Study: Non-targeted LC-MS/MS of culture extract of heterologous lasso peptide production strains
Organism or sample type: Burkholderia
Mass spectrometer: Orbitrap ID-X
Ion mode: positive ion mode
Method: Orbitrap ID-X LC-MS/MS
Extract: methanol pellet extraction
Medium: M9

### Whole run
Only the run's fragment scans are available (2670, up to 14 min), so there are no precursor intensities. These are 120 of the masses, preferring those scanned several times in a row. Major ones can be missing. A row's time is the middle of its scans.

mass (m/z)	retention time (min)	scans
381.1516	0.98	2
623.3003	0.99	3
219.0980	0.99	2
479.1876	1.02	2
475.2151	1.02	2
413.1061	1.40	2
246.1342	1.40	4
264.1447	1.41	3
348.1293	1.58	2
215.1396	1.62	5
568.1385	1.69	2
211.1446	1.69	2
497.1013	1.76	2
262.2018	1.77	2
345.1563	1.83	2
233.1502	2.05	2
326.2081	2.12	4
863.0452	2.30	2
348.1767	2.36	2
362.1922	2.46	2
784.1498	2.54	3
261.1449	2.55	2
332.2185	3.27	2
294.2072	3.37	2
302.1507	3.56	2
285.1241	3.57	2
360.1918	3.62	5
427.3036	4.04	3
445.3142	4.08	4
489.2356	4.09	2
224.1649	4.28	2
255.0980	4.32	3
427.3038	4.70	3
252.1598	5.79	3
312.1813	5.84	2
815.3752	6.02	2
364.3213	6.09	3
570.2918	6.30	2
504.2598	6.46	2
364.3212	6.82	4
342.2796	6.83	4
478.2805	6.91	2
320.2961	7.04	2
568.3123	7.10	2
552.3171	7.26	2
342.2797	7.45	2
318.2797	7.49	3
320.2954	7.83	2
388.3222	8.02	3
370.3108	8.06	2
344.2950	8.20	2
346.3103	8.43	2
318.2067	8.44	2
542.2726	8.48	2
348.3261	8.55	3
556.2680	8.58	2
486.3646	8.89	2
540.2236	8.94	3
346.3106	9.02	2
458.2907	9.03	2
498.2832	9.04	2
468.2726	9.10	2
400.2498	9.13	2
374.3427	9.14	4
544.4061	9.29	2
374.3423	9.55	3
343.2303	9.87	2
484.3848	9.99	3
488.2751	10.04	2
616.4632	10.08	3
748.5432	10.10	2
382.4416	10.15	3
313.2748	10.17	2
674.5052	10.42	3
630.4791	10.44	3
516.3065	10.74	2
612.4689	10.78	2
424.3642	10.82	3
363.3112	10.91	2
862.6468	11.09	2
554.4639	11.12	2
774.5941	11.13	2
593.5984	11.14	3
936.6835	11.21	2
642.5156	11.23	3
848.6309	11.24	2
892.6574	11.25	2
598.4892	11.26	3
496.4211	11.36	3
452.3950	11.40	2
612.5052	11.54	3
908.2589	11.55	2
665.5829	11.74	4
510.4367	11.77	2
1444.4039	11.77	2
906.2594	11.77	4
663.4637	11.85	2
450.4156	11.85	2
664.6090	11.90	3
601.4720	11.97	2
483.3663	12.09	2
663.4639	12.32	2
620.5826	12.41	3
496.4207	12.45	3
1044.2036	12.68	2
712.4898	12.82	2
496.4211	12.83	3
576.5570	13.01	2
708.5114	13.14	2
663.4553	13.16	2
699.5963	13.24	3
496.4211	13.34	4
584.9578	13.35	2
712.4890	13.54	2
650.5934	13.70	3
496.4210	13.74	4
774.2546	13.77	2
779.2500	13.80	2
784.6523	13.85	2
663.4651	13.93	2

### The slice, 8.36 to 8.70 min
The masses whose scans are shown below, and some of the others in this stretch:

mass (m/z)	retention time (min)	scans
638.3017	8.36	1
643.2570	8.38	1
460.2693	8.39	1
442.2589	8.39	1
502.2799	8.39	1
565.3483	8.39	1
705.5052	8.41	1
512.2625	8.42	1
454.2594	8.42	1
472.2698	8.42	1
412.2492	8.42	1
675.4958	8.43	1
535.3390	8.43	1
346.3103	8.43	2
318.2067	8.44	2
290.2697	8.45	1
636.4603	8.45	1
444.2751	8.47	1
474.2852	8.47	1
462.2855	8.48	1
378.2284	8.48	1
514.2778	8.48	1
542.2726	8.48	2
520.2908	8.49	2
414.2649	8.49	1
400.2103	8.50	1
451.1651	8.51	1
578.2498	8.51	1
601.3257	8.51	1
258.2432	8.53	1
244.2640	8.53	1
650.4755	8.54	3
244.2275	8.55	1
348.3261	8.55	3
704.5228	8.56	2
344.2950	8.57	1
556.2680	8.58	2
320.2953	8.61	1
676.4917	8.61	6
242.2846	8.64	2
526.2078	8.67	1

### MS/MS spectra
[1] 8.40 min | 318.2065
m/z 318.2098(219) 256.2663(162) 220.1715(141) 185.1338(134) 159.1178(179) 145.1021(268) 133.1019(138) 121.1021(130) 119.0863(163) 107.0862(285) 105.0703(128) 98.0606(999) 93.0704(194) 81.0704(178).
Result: Ion formula C19H28NO3+; adduct and structure open. Confidence 0.99.
Peaks: 81.0704 = C6H9+; 93.0704 = C7H9+; 98.0606 = C5H8NO+; 105.0703 = C8H9+; 107.0862 = C8H11+; 119.0863 = C9H11+; 121.1021 = C9H13+; 133.1019 = C10H13+; 318.2098 = precursor

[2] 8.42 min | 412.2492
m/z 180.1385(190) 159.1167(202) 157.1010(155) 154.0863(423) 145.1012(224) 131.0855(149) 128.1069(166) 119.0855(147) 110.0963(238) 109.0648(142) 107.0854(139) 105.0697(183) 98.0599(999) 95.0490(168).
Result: Ion formula C25H34NO4+; adduct and structure open. Confidence 0.98.
Peaks: 95.0490 = C6H7O+; 98.0599 = C5H8NO+; 105.0697 = C8H9+; 107.0854 = C8H11+; 109.0648 = C7H9O+; 110.0963 = C7H12N+; 119.0855 = C9H11+; 128.1069 = C7H14NO+; 131.0855 = C10H11+; 145.1012 = C11H13+; 154.0863 = C8H12NO2+; 157.1010 = C12H13+; 159.1167 = C12H15+; 180.1385 = C11H18NO+

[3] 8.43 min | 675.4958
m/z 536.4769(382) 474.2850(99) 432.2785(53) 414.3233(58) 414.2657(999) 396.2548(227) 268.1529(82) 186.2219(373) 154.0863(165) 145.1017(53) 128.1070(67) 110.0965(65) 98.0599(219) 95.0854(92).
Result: Best ion formula, uncertain: C39H67N2O7+.

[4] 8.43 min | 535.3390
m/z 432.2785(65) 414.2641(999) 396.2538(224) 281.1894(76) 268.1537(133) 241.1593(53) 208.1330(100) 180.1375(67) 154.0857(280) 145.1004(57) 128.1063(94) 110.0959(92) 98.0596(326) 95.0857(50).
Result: Best ion formula, uncertain: C29H47N2O7+. Confidence 0.61.
Chance of each structure: 14% COC1CC2(CO2)C(O)C(C=CC(C)=CCC2OC(C)C(NC(=O)C=CC(C)NC(=O)C(C)C)CC2C)O1 as [M+H]+; 12% CC(=O)CC1CC2(CO2)CC(C=CC(C)=CCC2OC(C)C(NC(=O)C=CC(C)OC(C)=O)CC2C)O1 as [M+NH4]+; 7% CC(C=CC1OC(C)(C)CC2(CO2)C1O)=CCC1OC(C)C(NC(=O)C=CC(C)OC(=O)N(C)C)CC1C as [M+H]+; 67% something else
Peaks: 95.0857 = C7H11+; 98.0596 = C5H8NO+; 110.0959 = C7H12N+; 128.1063 = C7H14NO+; 145.1004 = C11H13+; 154.0857 = C8H12NO2+; 180.1375 = C11H18NO+; 208.1330 = C12H18NO2+; 241.1593 = C17H21O+; 268.1537 = C14H22NO4+; 281.1894 = C20H25O+; 414.2641 = C25H36NO4+

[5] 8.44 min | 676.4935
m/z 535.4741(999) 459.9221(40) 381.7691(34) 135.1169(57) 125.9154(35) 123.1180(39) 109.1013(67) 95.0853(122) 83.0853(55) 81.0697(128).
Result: Level 3: PE 31:1 | C36H70NO8P | [M+H]+. Only the total of carbons and double bonds is known.
Peaks: 81.0697 = C6H9+; 83.0853 = C6H11+; 95.0853 = C7H11+; 109.1013 = C8H13+; 135.1169 = C10H15+; 535.4741 = C34H63O4+

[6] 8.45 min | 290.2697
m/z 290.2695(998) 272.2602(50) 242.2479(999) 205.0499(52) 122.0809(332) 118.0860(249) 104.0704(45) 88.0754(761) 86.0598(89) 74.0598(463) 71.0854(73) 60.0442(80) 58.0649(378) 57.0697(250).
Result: Ion formula C16H36NO3+; adduct and structure open. Confidence 0.99. Class: Organonitrogen compounds.
Peaks: 57.0697 = C4H9+; 58.0649 = C3H8N+; 60.0442 = C2H6NO+; 71.0854 = C5H11+; 74.0598 = C3H8NO+; 86.0598 = C4H8NO+; 88.0754 = C4H10NO+; 104.0704 = C4H10NO2+; 118.0860 = C5H12NO2+; 122.0809 = C4H12NO3+; 242.2479 = C15H32NO+ (loss of CH4O2); 290.2695 = precursor

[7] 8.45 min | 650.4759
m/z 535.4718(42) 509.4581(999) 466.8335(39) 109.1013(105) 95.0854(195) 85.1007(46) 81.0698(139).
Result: Lipid: PE 29:0 (C34H68NO8P, [M+H]+). Only the total of carbons and double bonds is known.
Peaks: 81.0698 = C6H9+; 85.1007 = C6H13+; 95.0854 = C7H11+; 109.1013 = C8H13+; 509.4581 = C32H61O4+

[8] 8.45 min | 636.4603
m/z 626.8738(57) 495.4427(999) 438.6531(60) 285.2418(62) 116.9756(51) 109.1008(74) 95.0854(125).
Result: phosphatidylethanolamine; PE 28:0; C33H66NO8P; [M+H]+. Sum composition; the individual chains are not resolved.
Peaks: 95.0854 = C7H11+; 109.1008 = C8H13+; 285.2418 = C17H33O3+; 495.4427 = C31H59O4+

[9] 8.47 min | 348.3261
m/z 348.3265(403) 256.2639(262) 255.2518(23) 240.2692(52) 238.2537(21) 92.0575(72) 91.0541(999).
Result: Ion formula C23H42NO+; adduct and structure open. Confidence 1.00. Class: Benzene and substituted derivatives.
Peaks: 91.0541 = C7H7+; 240.2692 = C16H34N+; 256.2639 = C16H34NO+ (loss of C7H8); 348.3265 = precursor

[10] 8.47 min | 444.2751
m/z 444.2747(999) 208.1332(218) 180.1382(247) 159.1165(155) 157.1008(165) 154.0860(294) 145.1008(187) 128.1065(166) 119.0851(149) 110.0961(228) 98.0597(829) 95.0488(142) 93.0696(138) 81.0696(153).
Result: [M+H-H2O]+ of C26H39NO6; a weak lead is CC(=O)OC(C)C=CC(=O)NC1CC(C)C(CC=C(C)C=CC2CC3(CCO2)CO3)OC1C or something close to it. Confidence 0.51.
Chance of each structure: 36% CC(=O)OC(C)C=CC(=O)NC1CC(C)C(CC=C(C)C=CC2CC3(CCO2)CO3)OC1C as [M+H-H2O]+; 4% CC(=O)OC(C)C=CC(=O)NC1CC(C)C(CC=C(C)CCC2OCCC3(CO3)C2O)OC1C as [M+H-2H2O]+; 60% something else
Peaks: 81.0696 = C6H9+; 93.0696 = C7H9+; 95.0488 = C6H7O+; 98.0597 = C5H8NO+; 110.0961 = C7H12N+; 119.0851 = C9H11+; 128.1065 = C7H14NO+; 145.1008 = C11H13+; 154.0860 = C8H12NO2+; 157.1008 = C12H13+; 159.1165 = C12H15+; 180.1382 = C11H18NO+; 208.1332 = C12H18NO2+; 444.2747 = precursor

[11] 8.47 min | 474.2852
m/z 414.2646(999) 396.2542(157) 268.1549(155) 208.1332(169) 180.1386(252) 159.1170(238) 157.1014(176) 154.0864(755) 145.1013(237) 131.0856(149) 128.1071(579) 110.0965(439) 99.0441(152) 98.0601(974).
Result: [M+H-H2O]+ of C27H41NO7; a weak lead is CC(=O)OC(C)C=CC(=O)NC1CC(C)C(CC=C(C)C=CC2OC(C)CC3(CO3)C2O)OC1C or something close to it. Confidence 0.51.
Chance of each structure: 11% CC(=O)OC(C)C=CC(=O)NC1CC(C)C(CC=C(C)C=CC2OC(C)CC3(CO3)C2O)OC1C as [M+H-H2O]+; 4% CC(=O)OC(C)C=CC(=O)NC1CC(C)C(CC=C(C)C=CC2CC3(CO3)CC(C)(O)O2)OC1C as [M+H-H2O]+; 3% CC(=O)OC(C)C=CC(=O)NC1CC(C)C(CC=C(C)C=CC2CC3(C=C(C)O2)CO3)OC1C as [M+H]+ (in silico); 82% something else
Peaks: 98.0601 = C5H8NO+; 99.0441 = C5H7O2+; 110.0965 = C7H12N+; 128.1071 = C7H14NO+; 131.0856 = C10H11+; 145.1013 = C11H13+; 154.0864 = C8H12NO2+; 157.1014 = C12H13+; 159.1170 = C12H15+; 180.1386 = C11H18NO+; 208.1332 = C12H18NO2+; 268.1549 = C14H22NO4+; 396.2542 = C25H34NO3+ (loss of C2H6O3); 414.2646 = C25H36NO4+ (loss of C2H4O2)

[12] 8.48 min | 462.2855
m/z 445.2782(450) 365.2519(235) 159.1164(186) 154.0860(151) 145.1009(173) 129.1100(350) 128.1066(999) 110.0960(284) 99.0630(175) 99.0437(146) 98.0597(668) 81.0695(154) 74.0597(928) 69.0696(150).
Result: Comes out with scan 10, and the two masses fit one molecule, C26H39NO6, as [M+H-H2O]+ there and [M+H]+ here. The ion is then C26H40NO6+.
Chance of each structure for C26H39NO6 [M+H]+: 8% CC(=O)OC(C)C=CC(=O)NC1CC(C)C(CC=C(C)C=CC2CC3(CCO2)CO3)OC1C; 5% CC(C=CC1CC2(CO2)CC(CC=O)O1)=CCC1OC(C)C(NC(=O)C=CC(C)O)CC1C; 87% something else
Peaks: 69.0696 = C5H9+; 74.0597 = C3H8NO+; 81.0695 = C6H9+; 98.0597 = C5H8NO+; 99.0437 = C5H7O2+; 110.0960 = C7H12N+; 128.1066 = C7H14NO+; 145.1009 = C11H13+; 154.0860 = C8H12NO2+; 159.1164 = C12H15+

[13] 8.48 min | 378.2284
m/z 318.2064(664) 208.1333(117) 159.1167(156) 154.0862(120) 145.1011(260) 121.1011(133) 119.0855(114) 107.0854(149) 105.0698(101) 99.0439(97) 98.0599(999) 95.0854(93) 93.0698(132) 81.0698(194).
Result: Likely formula C21H31NO5 ([M+H]+, ion C21H32NO5+). Confidence 0.87.
Chance of each structure for C21H31NO5 [M+H]+: 18% CC(=O)OC(C)C=CC(=O)NC1CC(C)C(CC=C(C)C=CC=O)OC1C (in silico); 82% something else
Peaks: 81.0698 = C6H9+; 93.0698 = C7H9+; 95.0854 = C7H11+; 98.0599 = C5H8NO+; 99.0439 = C5H7O2+; 105.0698 = C8H9+; 107.0854 = C8H11+; 119.0855 = C9H11+; 121.1011 = C9H13+; 145.1011 = C11H13+; 154.0862 = C8H12NO2+; 159.1167 = C12H15+; 208.1333 = C12H18NO2+; 318.2064 = C19H28NO3+ (loss of C2H4O2)

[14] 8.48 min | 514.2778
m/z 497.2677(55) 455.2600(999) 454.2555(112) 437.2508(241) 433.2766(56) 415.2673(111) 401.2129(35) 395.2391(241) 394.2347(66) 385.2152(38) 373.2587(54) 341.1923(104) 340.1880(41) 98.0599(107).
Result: Best ion formula, uncertain: C27H41NNaO7+.

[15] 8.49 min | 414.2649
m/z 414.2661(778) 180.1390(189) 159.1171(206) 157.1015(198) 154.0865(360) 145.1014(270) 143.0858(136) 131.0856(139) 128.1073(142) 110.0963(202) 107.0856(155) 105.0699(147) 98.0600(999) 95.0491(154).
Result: Ion formula C25H36NO4+; adduct and structure open. Confidence 0.96.
Peaks: 95.0491 = C6H7O+; 98.0600 = C5H8NO+; 105.0699 = C8H9+; 107.0856 = C8H11+; 110.0963 = C7H12N+; 128.1073 = C7H14NO+; 131.0856 = C10H11+; 143.0858 = C11H11+; 145.1014 = C11H13+; 154.0865 = C8H12NO2+; 157.1015 = C12H13+; 159.1171 = C12H15+; 180.1390 = C11H18NO+; 414.2661 = precursor

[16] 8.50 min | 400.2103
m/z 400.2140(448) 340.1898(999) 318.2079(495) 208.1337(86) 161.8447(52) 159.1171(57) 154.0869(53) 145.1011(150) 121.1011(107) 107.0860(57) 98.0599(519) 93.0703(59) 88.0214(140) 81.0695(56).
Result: Comes out with scan 13, and the two masses fit one molecule, C21H31NO5, as [M+H]+ there and [M+Na]+ here. That would make the ion C21H31NNaO5+.
Peaks: 81.0695 = C6H9+; 93.0703 = C7H9+; 98.0599 = C5H8NO+; 107.0860 = C8H11+; 121.1011 = C9H13+; 145.1011 = C11H13+; 154.0869 = C8H12NO2+; 159.1171 = C12H15+; 208.1337 = C12H18NO2+; 340.1898 = C21H26NO3+; 400.2140 = precursor

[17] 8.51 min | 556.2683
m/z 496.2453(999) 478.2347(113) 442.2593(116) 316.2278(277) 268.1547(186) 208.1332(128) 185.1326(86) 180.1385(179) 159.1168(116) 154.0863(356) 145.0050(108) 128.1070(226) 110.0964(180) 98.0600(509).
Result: Likely formula C28H42ClNO8 ([M+H]+, ion C28H43ClNO8+). Confidence 0.91.
Chance of each structure for C28H42ClNO8 [M+H]+: 18% Spliceostatin F, CC(=O)OC(C)C=CC(=O)NC1CC(C)C(CC=C(C)C=CC2CC(O)(CCl)CC(CC(=O)O)O2)OC1C; 82% something else
Peaks: 98.0600 = C5H8NO+; 110.0964 = C7H12N+; 128.1070 = C7H14NO+; 145.0050 = C6H6ClO2+; 154.0863 = C8H12NO2+; 159.1168 = C12H15+; 180.1385 = C11H18NO+; 185.1326 = C14H17+; 208.1332 = C12H18NO2+; 268.1547 = C14H22NO4+; 316.2278 = C20H30NO2+; 442.2593 = C26H36NO5+; 478.2347 = C26H37ClNO5+ (loss of C2H6O3); 496.2453 = C26H39ClNO6+ (loss of C2H4O2)

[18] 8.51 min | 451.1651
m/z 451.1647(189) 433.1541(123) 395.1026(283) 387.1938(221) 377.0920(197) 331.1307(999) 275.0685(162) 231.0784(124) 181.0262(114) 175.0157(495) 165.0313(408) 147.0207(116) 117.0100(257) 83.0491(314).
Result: Best ion formula, uncertain: C19H33O8P2+. Confidence 0.61.
Peaks: 83.0491 = C5H7O+; 147.0207 = C5H8O3P+; 165.0313 = C5H10O4P+; 175.0157 = C6H8O4P+; 181.0262 = C5H10O5P+; 231.0784 = C10H16O4P+; 377.0920 = C15H23O7P2+ (loss of C4H10O); 395.1026 = C15H25O8P2+ (loss of C4H8); 433.1541 = C19H31O7P2+ (loss of H2O); 451.1647 = precursor

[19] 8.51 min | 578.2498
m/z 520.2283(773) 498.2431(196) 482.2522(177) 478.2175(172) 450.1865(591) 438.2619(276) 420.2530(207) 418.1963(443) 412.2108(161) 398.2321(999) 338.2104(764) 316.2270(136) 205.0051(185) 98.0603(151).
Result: Elutes with scan 17, and together they fit one molecule, C28H42ClNO8, as [M+H]+ there and [M+Na]+ here. [M+Na]+ of C28H42ClNO8; a weak lead is Spliceostatin F, CC(=O)OC(C)C=CC(=O)NC1CC(C)C(CC=C(C)C=CC2CC(O)(CCl)CC(CC(=O)O)O2)OC1C or something close to it. A better scan would help confirm this. Confidence 0.50.
Chance of each structure for C28H42ClNO8 [M+Na]+: 33% Spliceostatin F, CC(=O)OC(C)C=CC(=O)NC1CC(C)C(CC=C(C)C=CC2CC(O)(CCl)CC(CC(=O)O)O2)OC1C; 67% something else
Peaks: 98.0603 = C5H8NO+; 205.0051 = C11H6ClO2+; 316.2270 = C20H30NO2+; 398.2321 = C24H32NO4+; 418.1963 = C18H34ClNNaO6+; 420.2530 = C27H34NO3+; 450.1865 = C18H34ClNNaO8+; 478.2175 = C20H38ClNNaO8+

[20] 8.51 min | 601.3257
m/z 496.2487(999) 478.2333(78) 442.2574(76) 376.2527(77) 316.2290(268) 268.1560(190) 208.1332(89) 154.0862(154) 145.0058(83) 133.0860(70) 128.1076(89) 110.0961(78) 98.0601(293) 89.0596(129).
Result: By mass alone: 154.0862 C8H12NO2+, 133.0860 C6H13O3+, 128.1076 C7H14NO+, 110.0961 C7H12N+, 98.0601 C5H8NO+, 89.0596 C4H9O2+.

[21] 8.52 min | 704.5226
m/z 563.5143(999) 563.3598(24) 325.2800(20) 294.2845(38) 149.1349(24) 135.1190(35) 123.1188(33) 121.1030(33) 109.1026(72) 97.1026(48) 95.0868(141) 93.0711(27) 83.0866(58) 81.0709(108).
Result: Ion formula C38H75NO8P+; adduct and structure open. Confidence 0.91. Class: Glycerophospholipids.
Peaks: 563.5143 = C33H72O4P+

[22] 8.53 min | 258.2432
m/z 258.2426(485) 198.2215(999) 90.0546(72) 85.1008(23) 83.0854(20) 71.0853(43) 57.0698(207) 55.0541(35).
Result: [M+H]+ of C15H31NO2; a weak lead is 3-(dodecylamino)propanoic acid, CCCCCCCCCCCCNCCC(=O)O or something close to it. Confidence 0.51. Class: Carboxylic acids and derivatives.
Peaks: 57.0698 = C4H9+; 71.0853 = C5H11+; 90.0546 = C3H8NO2+; 198.2215 = C13H28N+ (loss of C2H4O2); 258.2426 = precursor

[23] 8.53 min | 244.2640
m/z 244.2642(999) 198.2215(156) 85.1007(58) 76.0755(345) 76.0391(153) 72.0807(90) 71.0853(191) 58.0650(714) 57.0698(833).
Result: Ion formula C15H34NO+; adduct and structure open. Confidence 1.00. Class: Organonitrogen compounds.
Peaks: 57.0698 = C4H9+; 58.0650 = C3H8N+; 71.0853 = C5H11+; 72.0807 = C4H10N+; 76.0755 = C3H10NO+; 85.1007 = C6H13+; 198.2215 = C13H28N+ (loss of C2H6O); 244.2642 = precursor

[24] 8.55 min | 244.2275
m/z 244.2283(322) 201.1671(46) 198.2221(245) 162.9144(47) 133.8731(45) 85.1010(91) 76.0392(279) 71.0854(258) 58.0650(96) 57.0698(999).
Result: Likely 2-(dodecylamino)acetic acid, CCCCCCCCCCCCNCC(=O)O or a close isomer (C14H29NO2, [M+H]+). Confidence 0.79. Class: Carboxylic acids and derivatives.
Peaks: 57.0698 = C4H9+; 58.0650 = C3H8N+; 71.0854 = C5H11+; 76.0392 = C2H6NO2+; 85.1010 = C6H13+; 198.2221 = C13H28N+ (loss of CH2O2); 244.2283 = precursor

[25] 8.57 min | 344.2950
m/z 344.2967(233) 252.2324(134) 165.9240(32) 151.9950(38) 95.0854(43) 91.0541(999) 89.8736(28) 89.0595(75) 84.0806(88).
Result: Ion formula C23H38NO+; adduct and structure open. Confidence 1.00.
Peaks: 84.0806 = C5H10N+; 91.0541 = C7H7+; 95.0854 = C7H11+; 252.2324 = C16H30NO+ (loss of C7H8); 344.2967 = precursor

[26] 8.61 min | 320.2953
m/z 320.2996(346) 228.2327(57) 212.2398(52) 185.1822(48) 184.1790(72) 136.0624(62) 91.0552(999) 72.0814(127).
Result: Ion formula C21H38NO+; adduct and structure open. A better scan would help confirm this.

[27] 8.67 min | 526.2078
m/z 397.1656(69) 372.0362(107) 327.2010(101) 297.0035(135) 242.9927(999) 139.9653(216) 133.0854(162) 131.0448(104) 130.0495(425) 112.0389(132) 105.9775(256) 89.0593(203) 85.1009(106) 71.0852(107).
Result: By mass alone: 130.0495 C5H8NO3+, 112.0389 C5H6NO2+, 89.0593 C4H9O2+, 85.1009 C6H13+, 71.0852 C5H11+. Possible markers: 89.0593 (polyethylene glycol unit).

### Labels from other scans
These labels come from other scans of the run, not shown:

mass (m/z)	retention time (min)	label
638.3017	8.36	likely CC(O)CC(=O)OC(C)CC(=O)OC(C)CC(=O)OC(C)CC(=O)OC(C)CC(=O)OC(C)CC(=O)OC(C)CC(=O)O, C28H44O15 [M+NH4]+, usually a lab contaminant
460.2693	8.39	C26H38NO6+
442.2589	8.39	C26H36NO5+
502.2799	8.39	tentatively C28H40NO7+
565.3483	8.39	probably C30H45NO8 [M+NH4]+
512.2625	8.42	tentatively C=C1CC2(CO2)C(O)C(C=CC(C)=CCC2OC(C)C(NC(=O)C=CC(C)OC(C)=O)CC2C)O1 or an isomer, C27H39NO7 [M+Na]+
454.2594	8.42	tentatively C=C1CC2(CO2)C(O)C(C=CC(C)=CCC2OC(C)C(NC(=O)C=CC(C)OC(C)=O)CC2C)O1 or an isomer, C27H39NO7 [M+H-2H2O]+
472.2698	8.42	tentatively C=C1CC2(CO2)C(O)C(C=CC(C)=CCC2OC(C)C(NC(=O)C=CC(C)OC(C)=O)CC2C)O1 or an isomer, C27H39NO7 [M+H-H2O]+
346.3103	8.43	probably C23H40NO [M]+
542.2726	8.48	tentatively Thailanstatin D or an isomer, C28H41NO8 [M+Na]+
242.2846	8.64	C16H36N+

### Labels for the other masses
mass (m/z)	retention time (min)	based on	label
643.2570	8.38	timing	probably [M+Na]+ of the molecule that gives 638.3017 (C28H44O15), usually a lab contaminant
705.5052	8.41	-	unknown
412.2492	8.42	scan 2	C25H34NO4+
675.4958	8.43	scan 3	tentatively C39H67N2O7+
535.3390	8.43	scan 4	tentatively C29H47N2O7+
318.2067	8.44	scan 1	C19H28NO3+
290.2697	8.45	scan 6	C16H36NO3+
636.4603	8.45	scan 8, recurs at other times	PE 28:0, C33H66NO8P [M+H]+ (perhaps background, or a peak's tail)
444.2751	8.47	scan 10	tentatively CC(=O)OC(C)C=CC(=O)NC1CC(C)C(CC=C(C)C=CC2CC3(CCO2)CO3)OC1C or an isomer, C26H39NO6 [M+H-H2O]+
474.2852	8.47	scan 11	tentatively CC(=O)OC(C)C=CC(=O)NC1CC(C)C(CC=C(C)C=CC2OC(C)CC3(CO3)C2O)OC1C or an isomer, C27H41NO7 [M+H-H2O]+
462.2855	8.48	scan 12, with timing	probably [M+H]+ of the molecule that gives 444.2751 (C26H39NO6)
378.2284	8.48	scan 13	probably C21H31NO5 [M+H]+
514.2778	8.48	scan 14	tentatively C27H41NNaO7+
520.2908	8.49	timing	probably [M+H]+ of the molecule that gives 542.2726 (tentatively Thailanstatin D or an isomer)
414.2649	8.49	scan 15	C25H36NO4+
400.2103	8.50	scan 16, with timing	probably [M+Na]+ of the molecule that gives 378.2284 (C21H31NO5)
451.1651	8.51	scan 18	tentatively C19H33O8P2+
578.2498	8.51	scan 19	tentatively Spliceostatin F or an isomer, C28H42ClNO8 [M+Na]+
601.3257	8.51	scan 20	unknown
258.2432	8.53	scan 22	tentatively 3-(dodecylamino)propanoic acid or an isomer, C15H31NO2 [M+H]+, usually a lab contaminant
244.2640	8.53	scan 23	C15H34NO+
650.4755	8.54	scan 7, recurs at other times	PE 29:0, C34H68NO8P [M+H]+ (perhaps background, or a peak's tail)
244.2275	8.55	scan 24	likely 2-(dodecylamino)acetic acid or an isomer, C14H29NO2 [M+H]+, usually a lab contaminant
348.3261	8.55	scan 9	C23H42NO+
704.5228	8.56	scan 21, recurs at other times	C38H75NO8P+ (perhaps background, or a peak's tail)
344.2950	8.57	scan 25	C23H38NO+
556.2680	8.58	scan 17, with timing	probably [M+H]+ of the molecule that gives 578.2498 (tentatively Spliceostatin F or an isomer)
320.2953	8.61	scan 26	probably C21H38NO+
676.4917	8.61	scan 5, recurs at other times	PE 31:1, C36H70NO8P [M+H]+ (perhaps background, or a peak's tail)
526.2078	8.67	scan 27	unknown

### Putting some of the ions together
- At 8.36 min, 2 masses probably come from one molecule, likely CC(O)CC(=O)OC(C)CC(=O)OC(C)CC(=O)OC(C)CC(=O)OC(C)CC(=O)OC(C)CC(=O)OC(C)CC(=O)O (C28H44O15), usually a lab contaminant: 638.3017 [M+NH4]+ and 643.2570 [M+Na]+.
- At 8.47 min, 2 masses probably come from one molecule, tentatively CC(=O)OC(C)C=CC(=O)NC1CC(C)C(CC=C(C)C=CC2CC3(CCO2)CO3)OC1C or an isomer (C26H39NO6): 444.2751 [M+H-H2O]+ and 462.2855 [M+H]+.
- At 8.48 min, 2 masses probably come from one molecule, C21H31NO5: 378.2284 [M+H]+ and 400.2103 [M+Na]+.
- At 8.48 min, 2 masses probably come from one molecule, tentatively Thailanstatin D or an isomer (C28H41NO8): 542.2726 [M+Na]+ and 520.2908 [M+H]+.
- At 8.51 min, 2 masses probably come from one molecule, tentatively Spliceostatin F or an isomer (C28H42ClNO8): 578.2498 [M+Na]+ and 556.2680 [M+H]+.